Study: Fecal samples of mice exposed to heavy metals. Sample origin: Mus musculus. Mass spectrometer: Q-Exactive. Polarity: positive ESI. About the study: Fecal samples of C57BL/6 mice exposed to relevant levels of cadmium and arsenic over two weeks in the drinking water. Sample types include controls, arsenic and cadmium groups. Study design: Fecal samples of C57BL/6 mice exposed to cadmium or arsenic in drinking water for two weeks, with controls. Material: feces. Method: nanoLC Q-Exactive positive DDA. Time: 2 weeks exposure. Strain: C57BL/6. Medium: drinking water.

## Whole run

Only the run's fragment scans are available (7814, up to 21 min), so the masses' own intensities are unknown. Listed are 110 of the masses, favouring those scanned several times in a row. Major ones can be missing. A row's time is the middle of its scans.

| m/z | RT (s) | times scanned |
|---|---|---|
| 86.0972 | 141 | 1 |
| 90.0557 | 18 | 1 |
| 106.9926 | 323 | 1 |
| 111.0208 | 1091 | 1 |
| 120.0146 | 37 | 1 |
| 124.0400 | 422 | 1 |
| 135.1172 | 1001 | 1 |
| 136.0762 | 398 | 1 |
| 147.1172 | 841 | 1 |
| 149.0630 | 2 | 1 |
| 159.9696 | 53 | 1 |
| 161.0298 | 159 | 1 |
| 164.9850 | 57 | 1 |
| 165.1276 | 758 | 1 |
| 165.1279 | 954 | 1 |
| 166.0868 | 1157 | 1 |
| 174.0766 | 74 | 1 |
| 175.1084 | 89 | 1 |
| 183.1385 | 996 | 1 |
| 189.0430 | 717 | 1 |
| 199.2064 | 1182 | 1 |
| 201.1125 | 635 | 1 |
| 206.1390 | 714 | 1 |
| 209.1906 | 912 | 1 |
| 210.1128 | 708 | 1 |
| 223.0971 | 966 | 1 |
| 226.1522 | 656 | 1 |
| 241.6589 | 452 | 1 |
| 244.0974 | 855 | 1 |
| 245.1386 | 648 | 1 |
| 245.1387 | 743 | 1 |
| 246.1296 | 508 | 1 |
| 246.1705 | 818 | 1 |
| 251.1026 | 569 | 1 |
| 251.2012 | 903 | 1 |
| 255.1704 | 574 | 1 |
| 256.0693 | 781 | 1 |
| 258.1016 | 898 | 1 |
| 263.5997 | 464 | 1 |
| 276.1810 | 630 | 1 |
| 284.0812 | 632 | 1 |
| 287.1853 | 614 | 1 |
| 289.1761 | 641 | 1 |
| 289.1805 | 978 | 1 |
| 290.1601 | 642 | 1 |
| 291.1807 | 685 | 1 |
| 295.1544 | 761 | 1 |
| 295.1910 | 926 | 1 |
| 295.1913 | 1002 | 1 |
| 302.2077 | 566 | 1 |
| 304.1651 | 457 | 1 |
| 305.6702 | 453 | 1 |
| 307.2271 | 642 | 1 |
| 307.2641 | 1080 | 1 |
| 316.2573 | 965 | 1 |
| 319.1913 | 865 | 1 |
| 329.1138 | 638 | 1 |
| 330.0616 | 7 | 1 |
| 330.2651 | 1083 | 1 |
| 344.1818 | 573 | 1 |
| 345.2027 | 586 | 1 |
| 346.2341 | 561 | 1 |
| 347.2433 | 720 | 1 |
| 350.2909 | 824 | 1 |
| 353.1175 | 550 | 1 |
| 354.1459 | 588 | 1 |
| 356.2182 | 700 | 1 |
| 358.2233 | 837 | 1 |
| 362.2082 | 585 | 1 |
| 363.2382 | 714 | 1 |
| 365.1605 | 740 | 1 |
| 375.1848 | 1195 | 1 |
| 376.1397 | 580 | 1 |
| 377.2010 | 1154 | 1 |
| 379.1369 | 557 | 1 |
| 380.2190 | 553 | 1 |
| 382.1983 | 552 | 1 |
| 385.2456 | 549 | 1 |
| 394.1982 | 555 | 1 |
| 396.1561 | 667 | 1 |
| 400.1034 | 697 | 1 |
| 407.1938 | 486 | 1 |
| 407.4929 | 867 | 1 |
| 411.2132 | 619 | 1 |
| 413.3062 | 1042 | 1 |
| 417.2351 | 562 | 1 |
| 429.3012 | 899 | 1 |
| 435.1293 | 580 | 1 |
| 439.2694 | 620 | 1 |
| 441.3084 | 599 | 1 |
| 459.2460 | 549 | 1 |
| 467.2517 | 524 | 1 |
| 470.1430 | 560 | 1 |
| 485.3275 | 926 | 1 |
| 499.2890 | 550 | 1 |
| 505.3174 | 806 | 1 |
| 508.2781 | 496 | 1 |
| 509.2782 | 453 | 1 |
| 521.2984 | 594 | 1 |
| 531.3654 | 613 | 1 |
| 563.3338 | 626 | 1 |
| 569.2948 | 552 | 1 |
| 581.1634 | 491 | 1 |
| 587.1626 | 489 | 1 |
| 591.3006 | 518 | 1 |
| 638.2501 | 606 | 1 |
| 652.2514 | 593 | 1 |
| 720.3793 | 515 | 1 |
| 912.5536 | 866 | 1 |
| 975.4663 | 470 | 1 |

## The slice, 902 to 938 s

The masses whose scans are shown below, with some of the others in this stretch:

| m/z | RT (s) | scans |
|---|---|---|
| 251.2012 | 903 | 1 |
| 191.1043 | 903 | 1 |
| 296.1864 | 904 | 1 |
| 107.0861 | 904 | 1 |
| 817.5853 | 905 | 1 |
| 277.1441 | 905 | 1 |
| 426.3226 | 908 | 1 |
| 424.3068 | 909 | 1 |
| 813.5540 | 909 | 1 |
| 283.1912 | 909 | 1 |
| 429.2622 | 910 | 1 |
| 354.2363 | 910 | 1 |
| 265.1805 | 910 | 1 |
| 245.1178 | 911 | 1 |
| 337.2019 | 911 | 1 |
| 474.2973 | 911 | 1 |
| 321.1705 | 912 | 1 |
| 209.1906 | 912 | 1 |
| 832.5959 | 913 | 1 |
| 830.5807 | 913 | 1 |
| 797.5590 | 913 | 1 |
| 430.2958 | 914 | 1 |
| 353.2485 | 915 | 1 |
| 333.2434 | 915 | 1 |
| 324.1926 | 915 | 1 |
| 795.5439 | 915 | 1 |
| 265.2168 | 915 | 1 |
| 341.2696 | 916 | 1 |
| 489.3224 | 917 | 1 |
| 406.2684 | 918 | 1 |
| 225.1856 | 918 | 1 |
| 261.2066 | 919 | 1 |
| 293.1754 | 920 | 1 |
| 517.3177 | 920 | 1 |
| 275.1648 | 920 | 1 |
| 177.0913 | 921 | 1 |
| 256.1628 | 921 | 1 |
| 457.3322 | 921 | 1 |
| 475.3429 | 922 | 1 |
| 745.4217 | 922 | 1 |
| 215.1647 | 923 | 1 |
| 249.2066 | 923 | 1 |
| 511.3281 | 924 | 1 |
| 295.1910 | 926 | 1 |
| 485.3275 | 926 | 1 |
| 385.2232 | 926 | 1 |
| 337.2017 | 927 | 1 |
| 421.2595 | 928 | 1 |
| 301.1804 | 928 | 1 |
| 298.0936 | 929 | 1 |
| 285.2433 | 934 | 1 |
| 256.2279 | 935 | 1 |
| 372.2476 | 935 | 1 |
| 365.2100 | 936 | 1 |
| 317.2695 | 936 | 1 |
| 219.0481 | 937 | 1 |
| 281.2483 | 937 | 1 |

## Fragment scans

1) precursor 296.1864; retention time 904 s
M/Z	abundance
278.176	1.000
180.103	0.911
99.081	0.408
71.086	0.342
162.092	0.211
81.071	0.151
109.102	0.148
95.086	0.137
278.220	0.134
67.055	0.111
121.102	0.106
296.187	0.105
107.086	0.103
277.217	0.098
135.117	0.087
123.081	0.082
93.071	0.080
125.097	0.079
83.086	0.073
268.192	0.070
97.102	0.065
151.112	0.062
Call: C16H26NO4+; most likely C16H25NO4 as [M+H]+. No structure assigned. (p = 0.96).
Assigned peaks:
- 67.055: C5H7+
- 71.086: C5H11+
- 81.071: C6H9+
- 83.086: C6H11+
- 93.071: C7H9+
- 95.086: C7H11+
- 97.102: C7H13+
- 99.081: C6H11O+
- 107.086: C8H11+
- 109.102: C8H13+
- 121.102: C9H13+
- 123.081: C8H11O+
- 125.097: C8H13O+
- 135.117: C10H15+
- 151.112: C10H15O+
- 162.092: C10H12NO+
- 180.103: C10H14NO2+
- 268.192: C15H26NO3+ (loss of CO)
- 278.176: C16H24NO3+ (loss of H2O)
- 296.187: C16H26NO4+ (precursor)

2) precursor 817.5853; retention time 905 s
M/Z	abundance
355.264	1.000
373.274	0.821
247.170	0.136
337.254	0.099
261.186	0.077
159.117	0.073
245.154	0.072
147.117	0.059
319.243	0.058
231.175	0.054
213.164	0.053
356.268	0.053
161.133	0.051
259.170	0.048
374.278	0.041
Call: The ion is C48H81O10+. (p = 1.00). Likely class: Steroids and steroid derivatives.
Assigned peaks:
- 147.117: C11H15+
- 159.117: C12H15+
- 161.133: C12H17+
- 213.164: C16H21+
- 231.175: C16H23O+
- 245.154: C16H21O2+
- 247.170: C16H23O2+
- 259.170: C17H23O2+
- 261.186: C17H25O2+
- 319.243: C24H31+
- 337.254: C24H33O+
- 355.264: C24H35O2+
- 373.274: C24H37O3+

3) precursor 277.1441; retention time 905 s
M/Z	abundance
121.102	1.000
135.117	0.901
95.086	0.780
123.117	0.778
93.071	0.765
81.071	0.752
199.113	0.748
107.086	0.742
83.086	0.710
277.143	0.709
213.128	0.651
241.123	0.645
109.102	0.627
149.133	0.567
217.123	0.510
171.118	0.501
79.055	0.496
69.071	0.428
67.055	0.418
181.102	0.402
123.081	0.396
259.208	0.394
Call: Tentative composition C16H21O4+. (p = 0.84).
Assigned peaks:
- 67.055: C5H7+
- 69.071: C5H9+
- 79.055: C6H7+
- 81.071: C6H9+
- 83.086: C6H11+
- 93.071: C7H9+
- 95.086: C7H11+
- 107.086: C8H11+
- 109.102: C8H13+
- 121.102: C9H13+
- 123.081: C8H11O+
- 123.117: C9H15+
- 135.117: C10H15+
- 149.133: C11H17+
- 171.118: C13H15+
- 181.102: C14H13+
- 199.113: C14H15O+ (loss of C2H6O3)
- 213.128: C15H17O+ (loss of CH2O2 + H2O)
- 217.123: C14H17O2+ (loss of C2H4O2)
- 241.123: C16H17O2+ (loss of 2 H2O)
- 277.143: C16H21O4+ (precursor)

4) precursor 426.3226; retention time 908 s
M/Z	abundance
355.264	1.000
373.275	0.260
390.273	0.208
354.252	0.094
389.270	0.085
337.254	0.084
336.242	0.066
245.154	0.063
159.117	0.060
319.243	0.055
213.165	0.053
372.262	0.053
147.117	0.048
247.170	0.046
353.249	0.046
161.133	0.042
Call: Likely cholic acid, CC(CCC(=O)O)C1CCC2C3C(O)CC4CC(O)CCC4(C)C3CC(O)C12C or a close isomer (C24H40O5, [M+NH4]+). (p = 0.89). Likely class: Steroids and steroid derivatives.
Chance of each structure for C24H40O5 [M+NH4]+:
- cholic acid, CC(CCC(=O)O)C1CCC2C3C(O)CC4CC(O)CCC4(C)C3CC(O)C12C (24%)
- Muricholic acid, CC(CCC(=O)O)C1CCC2C3C(O)C(O)C4CC(O)CCC4(C)C3CCC12C (10%)
- CC(CCC(=O)O)C1CCC2C3C(O)CC4CC(O)CCC4(C)C3C(O)CC12C (6%)
- CC(CCC(=O)O)C1CC(O)C2C3CCC4CC(O)CCC4(C)C3C(O)CC12C (5%)
- CC(CCC(=O)O)C1C(O)CC2C3C(O)CC4CCCCC4(C)C3CC(O)C21C (5%)
- something else (50%)
Assigned peaks:
- 147.117: C11H15+
- 159.117: C12H15+
- 161.133: C12H17+
- 213.165: C16H21+
- 337.254: C24H33O+
- 355.264: C24H35O2+
- 373.275: C24H37O3+ (loss of 2 H2O + NH3)

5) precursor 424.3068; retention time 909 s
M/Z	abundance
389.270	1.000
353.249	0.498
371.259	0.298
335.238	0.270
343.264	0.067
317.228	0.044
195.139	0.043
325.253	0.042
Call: The ion is C24H42NO5+. (p = 1.00). Likely class: Steroids and steroid derivatives.
Assigned peaks:
- 195.139: C12H19O2+
- 325.253: C23H33O+
- 335.238: C24H31O+
- 343.264: C23H35O2+
- 353.249: C24H33O2+
- 371.259: C24H35O3+ (loss of 2 H2O + NH3)
- 389.270: C24H37O4+ (loss of H2O + NH3)

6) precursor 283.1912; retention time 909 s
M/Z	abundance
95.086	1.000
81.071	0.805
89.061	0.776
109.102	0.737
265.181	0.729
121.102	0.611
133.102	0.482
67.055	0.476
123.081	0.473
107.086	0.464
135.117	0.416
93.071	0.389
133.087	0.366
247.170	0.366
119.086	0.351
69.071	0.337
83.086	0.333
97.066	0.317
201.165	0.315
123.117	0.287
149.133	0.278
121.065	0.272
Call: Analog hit: FA 18:2;O3 | [M+H-H2O]+ | delta -28.0313 | -C2H4. 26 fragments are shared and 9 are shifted. That gives C16H27O4+. Treat the relationship as a lead only.
Assigned peaks:
- 67.055: C5H7+
- 69.071: C5H9+
- 81.071: C6H9+
- 83.086: C6H11+
- 93.071: C7H9+
- 95.086: C7H11+
- 97.066: C6H9O+
- 107.086: C8H11+
- 109.102: C8H13+
- 119.086: C9H11+
- 121.065: C8H9O+
- 121.102: C9H13+
- 123.081: C8H11O+
- 123.117: C9H15+
- 133.102: C10H13+
- 135.117: C10H15+
- 149.133: C11H17+
- 201.165: C15H21+
- 247.170: C16H23O2+ (loss of 2 H2O)
- 265.181: C16H25O3+ (loss of H2O)

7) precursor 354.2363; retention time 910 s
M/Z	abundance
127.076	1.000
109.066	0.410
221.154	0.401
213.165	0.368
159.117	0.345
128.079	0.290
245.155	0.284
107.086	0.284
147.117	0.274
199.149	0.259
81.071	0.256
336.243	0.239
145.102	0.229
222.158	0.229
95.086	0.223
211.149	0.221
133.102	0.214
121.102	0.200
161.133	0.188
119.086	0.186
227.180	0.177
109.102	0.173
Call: C20H33O5+; most likely C20H32O5 as [M+H]+. No structure assigned. The selected precursor is its M+1 isotope peak. (p = 0.73)

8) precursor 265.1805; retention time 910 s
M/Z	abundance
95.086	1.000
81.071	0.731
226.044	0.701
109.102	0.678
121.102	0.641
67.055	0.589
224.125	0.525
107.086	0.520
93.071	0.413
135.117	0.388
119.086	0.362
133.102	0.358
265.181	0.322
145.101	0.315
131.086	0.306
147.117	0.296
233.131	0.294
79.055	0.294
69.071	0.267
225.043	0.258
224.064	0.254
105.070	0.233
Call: The ion is C16H25O3+. (p = 1.00).
Assigned peaks:
- 67.055: C5H7+
- 69.071: C5H9+
- 79.055: C6H7+
- 81.071: C6H9+
- 93.071: C7H9+
- 95.086: C7H11+
- 105.070: C8H9+
- 107.086: C8H11+
- 109.102: C8H13+
- 119.086: C9H11+
- 121.102: C9H13+
- 131.086: C10H11+
- 133.102: C10H13+
- 135.117: C10H15+
- 145.101: C11H13+
- 147.117: C11H15+
- 265.181: C16H25O3+ (precursor)

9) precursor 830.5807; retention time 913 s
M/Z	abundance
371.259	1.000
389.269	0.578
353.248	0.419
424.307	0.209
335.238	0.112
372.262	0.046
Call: Tentative composition C48H80NO10+. Another ion of the same compound would help confirm this. (p = 0.85).
Assigned peaks:
- 335.238: C24H31O+
- 353.248: C24H33O2+
- 371.259: C24H35O3+
- 389.269: C24H37O4+
- 424.307: C24H42NO5+

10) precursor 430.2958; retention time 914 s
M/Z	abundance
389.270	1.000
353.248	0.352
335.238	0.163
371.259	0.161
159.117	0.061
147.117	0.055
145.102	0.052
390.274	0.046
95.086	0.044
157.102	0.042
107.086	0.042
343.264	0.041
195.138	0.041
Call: Tentative composition C26H40NO4+. Another ion of the same compound would help confirm this. (p = 0.61).
Assigned peaks:
- 95.086: C7H11+
- 107.086: C8H11+
- 145.102: C11H13+
- 147.117: C11H15+
- 157.102: C12H13+
- 159.117: C12H15+
- 195.138: C12H19O2+
- 335.238: C24H31O+
- 343.264: C23H35O2+ (loss of C3H5NO2)
- 353.248: C24H33O2+ (loss of C2H7NO2)
- 371.259: C24H35O3+ (loss of C2H5NO)
- 389.270: C24H37O4+ (loss of C2H3N)

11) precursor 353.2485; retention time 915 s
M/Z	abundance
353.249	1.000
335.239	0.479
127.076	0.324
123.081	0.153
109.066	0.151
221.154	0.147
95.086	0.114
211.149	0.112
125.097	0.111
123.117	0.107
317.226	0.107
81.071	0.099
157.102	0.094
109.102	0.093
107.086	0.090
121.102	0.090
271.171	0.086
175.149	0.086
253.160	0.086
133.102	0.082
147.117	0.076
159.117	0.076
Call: The ion is C24H33O2+. Possibly formed in the source. (p = 0.98).
Assigned peaks:
- 81.071: C6H9+
- 95.086: C7H11+
- 107.086: C8H11+
- 109.066: C7H9O+
- 109.102: C8H13+
- 121.102: C9H13+
- 123.081: C8H11O+
- 123.117: C9H15+
- 125.097: C8H13O+
- 127.076: C7H11O2+
- 133.102: C10H13+
- 147.117: C11H15+
- 157.102: C12H13+
- 159.117: C12H15+
- 175.149: C13H19+
- 211.149: C16H19+
- 221.154: C14H21O2+
- 253.160: C18H21O+
- 271.171: C18H23O2+ (loss of C6H10)
- 335.239: C24H31O+ (loss of H2O)
- 353.249: C24H33O2+ (precursor)

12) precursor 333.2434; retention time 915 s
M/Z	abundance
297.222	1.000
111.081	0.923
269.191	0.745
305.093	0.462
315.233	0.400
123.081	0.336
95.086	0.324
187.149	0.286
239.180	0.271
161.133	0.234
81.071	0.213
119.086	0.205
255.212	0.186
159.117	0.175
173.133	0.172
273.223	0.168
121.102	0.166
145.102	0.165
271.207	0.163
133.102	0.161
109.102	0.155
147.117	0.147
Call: The ion is C21H33O3+. (p = 1.00). Likely class: Steroids and steroid derivatives.
Assigned peaks:
- 81.071: C6H9+
- 95.086: C7H11+
- 109.102: C8H13+
- 111.081: C7H11O+
- 119.086: C9H11+
- 121.102: C9H13+
- 123.081: C8H11O+
- 133.102: C10H13+
- 145.102: C11H13+
- 147.117: C11H15+
- 159.117: C12H15+
- 161.133: C12H17+
- 173.133: C13H17+
- 187.149: C14H19+
- 239.180: C18H23+
- 255.212: C19H27+ (loss of C2H6O3)
- 269.191: C19H25O+
- 271.207: C19H27O+ (loss of C2H6O2)
- 273.223: C19H29O+ (loss of C2H4O2)
- 297.222: C21H29O+ (loss of 2 H2O)
- 315.233: C21H31O2+ (loss of H2O)

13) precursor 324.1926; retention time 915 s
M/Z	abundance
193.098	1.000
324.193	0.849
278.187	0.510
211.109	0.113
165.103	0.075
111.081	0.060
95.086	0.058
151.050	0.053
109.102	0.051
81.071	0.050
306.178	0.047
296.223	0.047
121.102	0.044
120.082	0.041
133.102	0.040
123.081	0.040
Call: C16H26N3O4+; most likely C16H25N3O4 as [M+H]+. No structure assigned. (p = 0.95). Likely class: Carboxylic acids and derivatives.
Assigned peaks:
- 81.071: C6H9+
- 95.086: C7H11+
- 109.102: C8H13+
- 111.081: C7H11O+
- 120.082: C8H10N+
- 121.102: C9H13+
- 123.081: C8H11O+
- 133.102: C10H13+
- 151.050: C7H7N2O2+
- 165.103: C9H13N2O+
- 193.098: C10H13N2O2+
- 211.109: C10H15N2O3+
- 278.187: C15H24N3O2+ (loss of CH2O2)
- 324.193: C16H26N3O4+ (precursor)

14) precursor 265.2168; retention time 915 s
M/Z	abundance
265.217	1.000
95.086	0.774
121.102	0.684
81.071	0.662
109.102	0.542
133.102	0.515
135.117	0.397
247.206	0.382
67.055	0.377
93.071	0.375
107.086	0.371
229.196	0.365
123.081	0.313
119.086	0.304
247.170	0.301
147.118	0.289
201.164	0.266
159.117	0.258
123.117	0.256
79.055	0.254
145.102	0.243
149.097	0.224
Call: The ion is C17H29O2+. (p = 1.00).
Assigned peaks:
- 67.055: C5H7+
- 79.055: C6H7+
- 81.071: C6H9+
- 93.071: C7H9+
- 95.086: C7H11+
- 107.086: C8H11+
- 109.102: C8H13+
- 119.086: C9H11+
- 121.102: C9H13+
- 123.081: C8H11O+
- 123.117: C9H15+
- 133.102: C10H13+
- 135.117: C10H15+
- 145.102: C11H13+
- 147.118: C11H15+
- 149.097: C10H13O+
- 201.164: C15H21+
- 229.196: C17H25+ (loss of 2 H2O)
- 247.206: C17H27O+ (loss of H2O)
- 265.217: C17H29O2+ (precursor)

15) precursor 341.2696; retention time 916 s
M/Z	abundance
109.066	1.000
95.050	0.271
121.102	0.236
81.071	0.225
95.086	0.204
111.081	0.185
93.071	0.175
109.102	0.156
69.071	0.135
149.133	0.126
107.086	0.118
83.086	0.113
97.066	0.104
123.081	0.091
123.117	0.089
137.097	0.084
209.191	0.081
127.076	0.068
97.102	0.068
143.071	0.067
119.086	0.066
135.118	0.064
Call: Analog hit: methyl (2E,4E,8E)-7,13-dihydroxy-4,8,12-trimethyltetradeca-2,4,8-trienoate | COC(=O)C=CC(C)=CCC(O)C(C)=CCCC(C)C(C)O | [M+H]+ | delta +30.0470 | +C2H6. (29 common, 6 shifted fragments) Ion C20H37O4+, neutral C20H36O4. The scaffold is a hypothesis.
Assigned peaks:
- 69.071: C5H9+
- 81.071: C6H9+
- 83.086: C6H11+
- 93.071: C7H9+
- 95.050: C6H7O+
- 95.086: C7H11+
- 97.066: C6H9O+
- 97.102: C7H13+
- 107.086: C8H11+
- 109.066: C7H9O+
- 109.102: C8H13+
- 111.081: C7H11O+
- 119.086: C9H11+
- 121.102: C9H13+
- 123.081: C8H11O+
- 123.117: C9H15+
- 127.076: C7H11O2+
- 135.118: C10H15+
- 149.133: C11H17+

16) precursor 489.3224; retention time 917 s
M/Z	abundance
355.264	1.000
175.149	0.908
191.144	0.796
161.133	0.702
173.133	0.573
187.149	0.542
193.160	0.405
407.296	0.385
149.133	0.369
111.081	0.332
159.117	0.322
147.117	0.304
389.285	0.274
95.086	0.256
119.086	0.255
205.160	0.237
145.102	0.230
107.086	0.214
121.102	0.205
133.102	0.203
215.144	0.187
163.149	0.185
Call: C29H45O6+; most likely C29H44O6 as [M+H]+. No structure assigned. (p = 0.91).
Chance of each structure for C29H44O6 [M+H]+:
- CC1(C)CCC2(C(=O)O)CCC3=C(CCC4C3(C)CCC3C4(C)CC(O)C(O)C3(C)C(=O)O)C2C1 (16%)
- something else (84%)
Assigned peaks:
- 95.086: C7H11+
- 107.086: C8H11+
- 111.081: C7H11O+
- 119.086: C9H11+
- 121.102: C9H13+
- 133.102: C10H13+
- 145.102: C11H13+
- 147.117: C11H15+
- 149.133: C11H17+
- 159.117: C12H15+
- 161.133: C12H17+
- 163.149: C12H19+
- 173.133: C13H17+
- 175.149: C13H19+
- 187.149: C14H19+
- 191.144: C13H19O+
- 193.160: C13H21O+
- 205.160: C14H21O+
- 215.144: C15H19O+
- 355.264: C24H35O2+
- 389.285: C28H37O+
- 407.296: C28H39O2+

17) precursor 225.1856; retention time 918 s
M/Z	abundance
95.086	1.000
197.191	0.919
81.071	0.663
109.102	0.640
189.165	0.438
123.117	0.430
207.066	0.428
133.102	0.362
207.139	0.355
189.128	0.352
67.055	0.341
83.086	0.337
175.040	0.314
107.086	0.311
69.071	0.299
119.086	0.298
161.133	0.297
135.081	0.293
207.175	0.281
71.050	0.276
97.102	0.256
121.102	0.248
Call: The ion is C14H25O2+. (p = 1.00).
Assigned peaks:
- 67.055: C5H7+
- 69.071: C5H9+
- 71.050: C4H7O+
- 81.071: C6H9+
- 83.086: C6H11+
- 95.086: C7H11+
- 97.102: C7H13+
- 107.086: C8H11+
- 109.102: C8H13+
- 119.086: C9H11+
- 121.102: C9H13+
- 123.117: C9H15+
- 161.133: C12H17+
- 189.165: C14H21+ (loss of 2 H2O)
- 197.191: C13H25O+ (loss of CO)
- 207.175: C14H23O+ (loss of H2O)

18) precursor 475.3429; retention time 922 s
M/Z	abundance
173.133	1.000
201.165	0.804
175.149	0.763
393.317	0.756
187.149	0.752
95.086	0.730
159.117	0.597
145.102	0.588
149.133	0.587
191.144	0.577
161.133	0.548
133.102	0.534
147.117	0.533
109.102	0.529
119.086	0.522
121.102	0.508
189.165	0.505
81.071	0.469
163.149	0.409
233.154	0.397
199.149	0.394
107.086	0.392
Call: Fragments with one fitting formula: 173.133 C13H17+, 163.149 C12H19+, 161.133 C12H17+, 159.117 C12H15+, 149.133 C11H17+, 147.117 C11H15+, 145.102 C11H13+, 133.102 C10H13+, 121.102 C9H13+, 119.086 C9H11+, 109.102 C8H13+, 107.086 C8H11+, 95.086 C7H11+, 81.071 C6H9+.

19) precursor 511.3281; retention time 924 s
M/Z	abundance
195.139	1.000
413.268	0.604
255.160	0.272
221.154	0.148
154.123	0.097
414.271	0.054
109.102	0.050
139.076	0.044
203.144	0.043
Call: Tentative composition C28H47O8+. (p = 0.63).
Assigned peaks:
- 109.102: C8H13+
- 139.076: C8H11O2+
- 195.139: C12H19O2+
- 203.144: C14H19O+
- 221.154: C14H21O2+
- 255.160: C14H23O4+

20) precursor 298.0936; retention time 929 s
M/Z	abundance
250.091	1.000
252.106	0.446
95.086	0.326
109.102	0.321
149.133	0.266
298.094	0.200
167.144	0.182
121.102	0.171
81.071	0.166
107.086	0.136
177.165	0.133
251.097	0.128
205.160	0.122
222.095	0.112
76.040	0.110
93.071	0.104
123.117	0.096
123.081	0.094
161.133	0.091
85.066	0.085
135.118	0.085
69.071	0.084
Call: Precursor loses CH4S to 250.091. Ranked ion formulas (unconfirmed): C14H20NO2S2+, score 0.66. The first would be C14H19NO2S2 as [M+H]+. Under C14H20NO2S2+: fragment formulas: 252.106 C13H18NO2S+, 250.091 C13H16NO2S+, 222.095 C12H16NOS+, 167.144 C11H19O+, 161.133 C12H17+, 149.133 C11H17+, 135.118 C10H15+, 123.117 C9H15+, 123.081 C8H11O+, 121.102 C9H13+, 109.102 C8H13+, 107.086 C8H11+, 95.086 C7H11+, 93.071 C7H9+, 85.066 C5H9O+, 81.071 C6H9+, 76.040 C2H6NO2+, 69.071 C5H9+.

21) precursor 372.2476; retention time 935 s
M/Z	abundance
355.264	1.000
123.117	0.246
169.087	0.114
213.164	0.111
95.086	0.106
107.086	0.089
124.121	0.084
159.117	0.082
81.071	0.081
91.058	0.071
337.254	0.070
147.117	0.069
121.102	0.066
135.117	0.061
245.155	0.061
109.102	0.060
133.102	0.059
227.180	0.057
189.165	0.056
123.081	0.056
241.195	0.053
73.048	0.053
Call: Fragments with one fitting formula: 159.117 C12H15+, 147.117 C11H15+, 135.117 C10H15+, 133.102 C10H13+, 123.117 C9H15+, 123.081 C8H11O+, 121.102 C9H13+, 109.102 C8H13+, 107.086 C8H11+, 95.086 C7H11+, 81.071 C6H9+.

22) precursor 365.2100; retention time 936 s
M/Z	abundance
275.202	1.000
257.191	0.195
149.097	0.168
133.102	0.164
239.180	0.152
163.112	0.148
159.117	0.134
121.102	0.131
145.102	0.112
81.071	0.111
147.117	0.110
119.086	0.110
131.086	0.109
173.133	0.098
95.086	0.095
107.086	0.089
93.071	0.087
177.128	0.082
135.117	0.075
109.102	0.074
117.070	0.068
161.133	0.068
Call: Fragments with one fitting formula: 173.133 C13H17+, 161.133 C12H17+, 159.117 C12H15+, 147.117 C11H15+, 145.102 C11H13+, 135.117 C10H15+, 133.102 C10H13+, 131.086 C10H11+, 121.102 C9H13+, 119.086 C9H11+, 117.070 C9H9+, 109.102 C8H13+, 107.086 C8H11+, 95.086 C7H11+, 93.071 C7H9+, 81.071 C6H9+. Ranked ion formulas (unconfirmed): C22H30NaO3+, score 0.14.

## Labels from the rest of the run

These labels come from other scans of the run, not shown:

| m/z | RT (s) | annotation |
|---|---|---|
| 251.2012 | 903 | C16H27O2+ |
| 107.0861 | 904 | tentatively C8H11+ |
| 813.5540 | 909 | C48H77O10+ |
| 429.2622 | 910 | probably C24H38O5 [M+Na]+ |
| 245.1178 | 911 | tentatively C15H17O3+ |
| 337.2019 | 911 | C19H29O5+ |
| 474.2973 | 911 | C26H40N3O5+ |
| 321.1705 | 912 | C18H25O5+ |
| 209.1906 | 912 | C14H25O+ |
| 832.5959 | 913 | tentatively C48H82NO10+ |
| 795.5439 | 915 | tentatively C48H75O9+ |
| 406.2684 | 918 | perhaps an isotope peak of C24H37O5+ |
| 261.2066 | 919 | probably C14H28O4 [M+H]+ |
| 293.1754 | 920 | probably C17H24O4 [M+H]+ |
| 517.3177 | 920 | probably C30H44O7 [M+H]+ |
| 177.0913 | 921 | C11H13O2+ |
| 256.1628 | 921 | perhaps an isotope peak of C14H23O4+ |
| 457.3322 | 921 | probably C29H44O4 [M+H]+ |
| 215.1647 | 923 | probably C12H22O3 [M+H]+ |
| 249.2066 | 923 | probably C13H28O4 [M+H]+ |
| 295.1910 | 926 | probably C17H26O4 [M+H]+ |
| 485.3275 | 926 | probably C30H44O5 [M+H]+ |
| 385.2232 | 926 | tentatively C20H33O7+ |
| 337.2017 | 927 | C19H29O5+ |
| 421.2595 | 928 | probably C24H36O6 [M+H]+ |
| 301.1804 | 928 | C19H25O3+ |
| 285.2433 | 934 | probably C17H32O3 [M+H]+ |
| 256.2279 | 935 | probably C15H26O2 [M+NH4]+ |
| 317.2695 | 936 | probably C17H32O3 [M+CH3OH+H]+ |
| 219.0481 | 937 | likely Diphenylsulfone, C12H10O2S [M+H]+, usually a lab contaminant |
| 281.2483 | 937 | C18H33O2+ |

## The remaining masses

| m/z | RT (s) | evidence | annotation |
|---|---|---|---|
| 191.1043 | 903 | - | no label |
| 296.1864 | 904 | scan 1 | probably C16H25NO4 [M+H]+ |
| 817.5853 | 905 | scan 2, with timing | probably [2M+H]+ of the molecule that gives 426.3226 (likely cholic acid or an isomer) |
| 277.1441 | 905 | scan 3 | tentatively C16H21O4+ |
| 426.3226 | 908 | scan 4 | likely cholic acid or an isomer, C24H40O5 [M+NH4]+ |
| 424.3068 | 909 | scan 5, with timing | probably [M+NH4]+ of the molecule that gives 429.2622 (C24H38O5) |
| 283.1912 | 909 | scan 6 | C16H27O4+ |
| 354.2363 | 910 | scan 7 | perhaps an isotope peak of C20H33O5+ |
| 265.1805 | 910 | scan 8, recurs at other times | C16H25O3+ (perhaps background, or a peak's tail) |
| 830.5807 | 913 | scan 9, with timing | probably [2M+NH4]+ of the molecule that gives 429.2622 (C24H38O5) |
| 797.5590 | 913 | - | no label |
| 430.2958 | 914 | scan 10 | tentatively C26H40NO4+ |
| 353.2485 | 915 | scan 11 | C24H33O2+ |
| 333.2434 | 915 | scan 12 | C21H33O3+ |
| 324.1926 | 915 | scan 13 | probably C16H25N3O4 [M+H]+ |
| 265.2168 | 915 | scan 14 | C17H29O2+ |
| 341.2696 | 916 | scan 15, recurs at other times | probably C20H36O4 [M+H]+ (perhaps background, or a peak's tail) |
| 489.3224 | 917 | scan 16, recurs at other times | probably C29H44O6 [M+H]+ (perhaps background, or a peak's tail) |
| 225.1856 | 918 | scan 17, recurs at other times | C14H25O2+ (perhaps background, or a peak's tail) |
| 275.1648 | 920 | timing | probably [M+H-H2O]+ of the molecule that gives 293.1754 (C17H24O4) |
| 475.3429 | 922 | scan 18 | no label |
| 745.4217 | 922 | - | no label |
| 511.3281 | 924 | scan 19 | tentatively C28H47O8+ |
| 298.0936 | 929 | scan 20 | no label |
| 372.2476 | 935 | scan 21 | no label |
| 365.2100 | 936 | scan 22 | no label |

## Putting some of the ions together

- At 908 s, 2 masses probably come from one molecule, likely cholic acid or an isomer (C24H40O5): 426.3226 [M+NH4]+ and 817.5853 [2M+H]+.
- At 910 s, 3 masses probably come from one molecule, C24H38O5: 429.2622 [M+Na]+, 424.3068 [M+NH4]+ and 830.5807 [2M+NH4]+.
- At 920 s, 2 masses probably come from one molecule, C17H24O4: 293.1754 [M+H]+ and 275.1648 [M+H-H2O]+.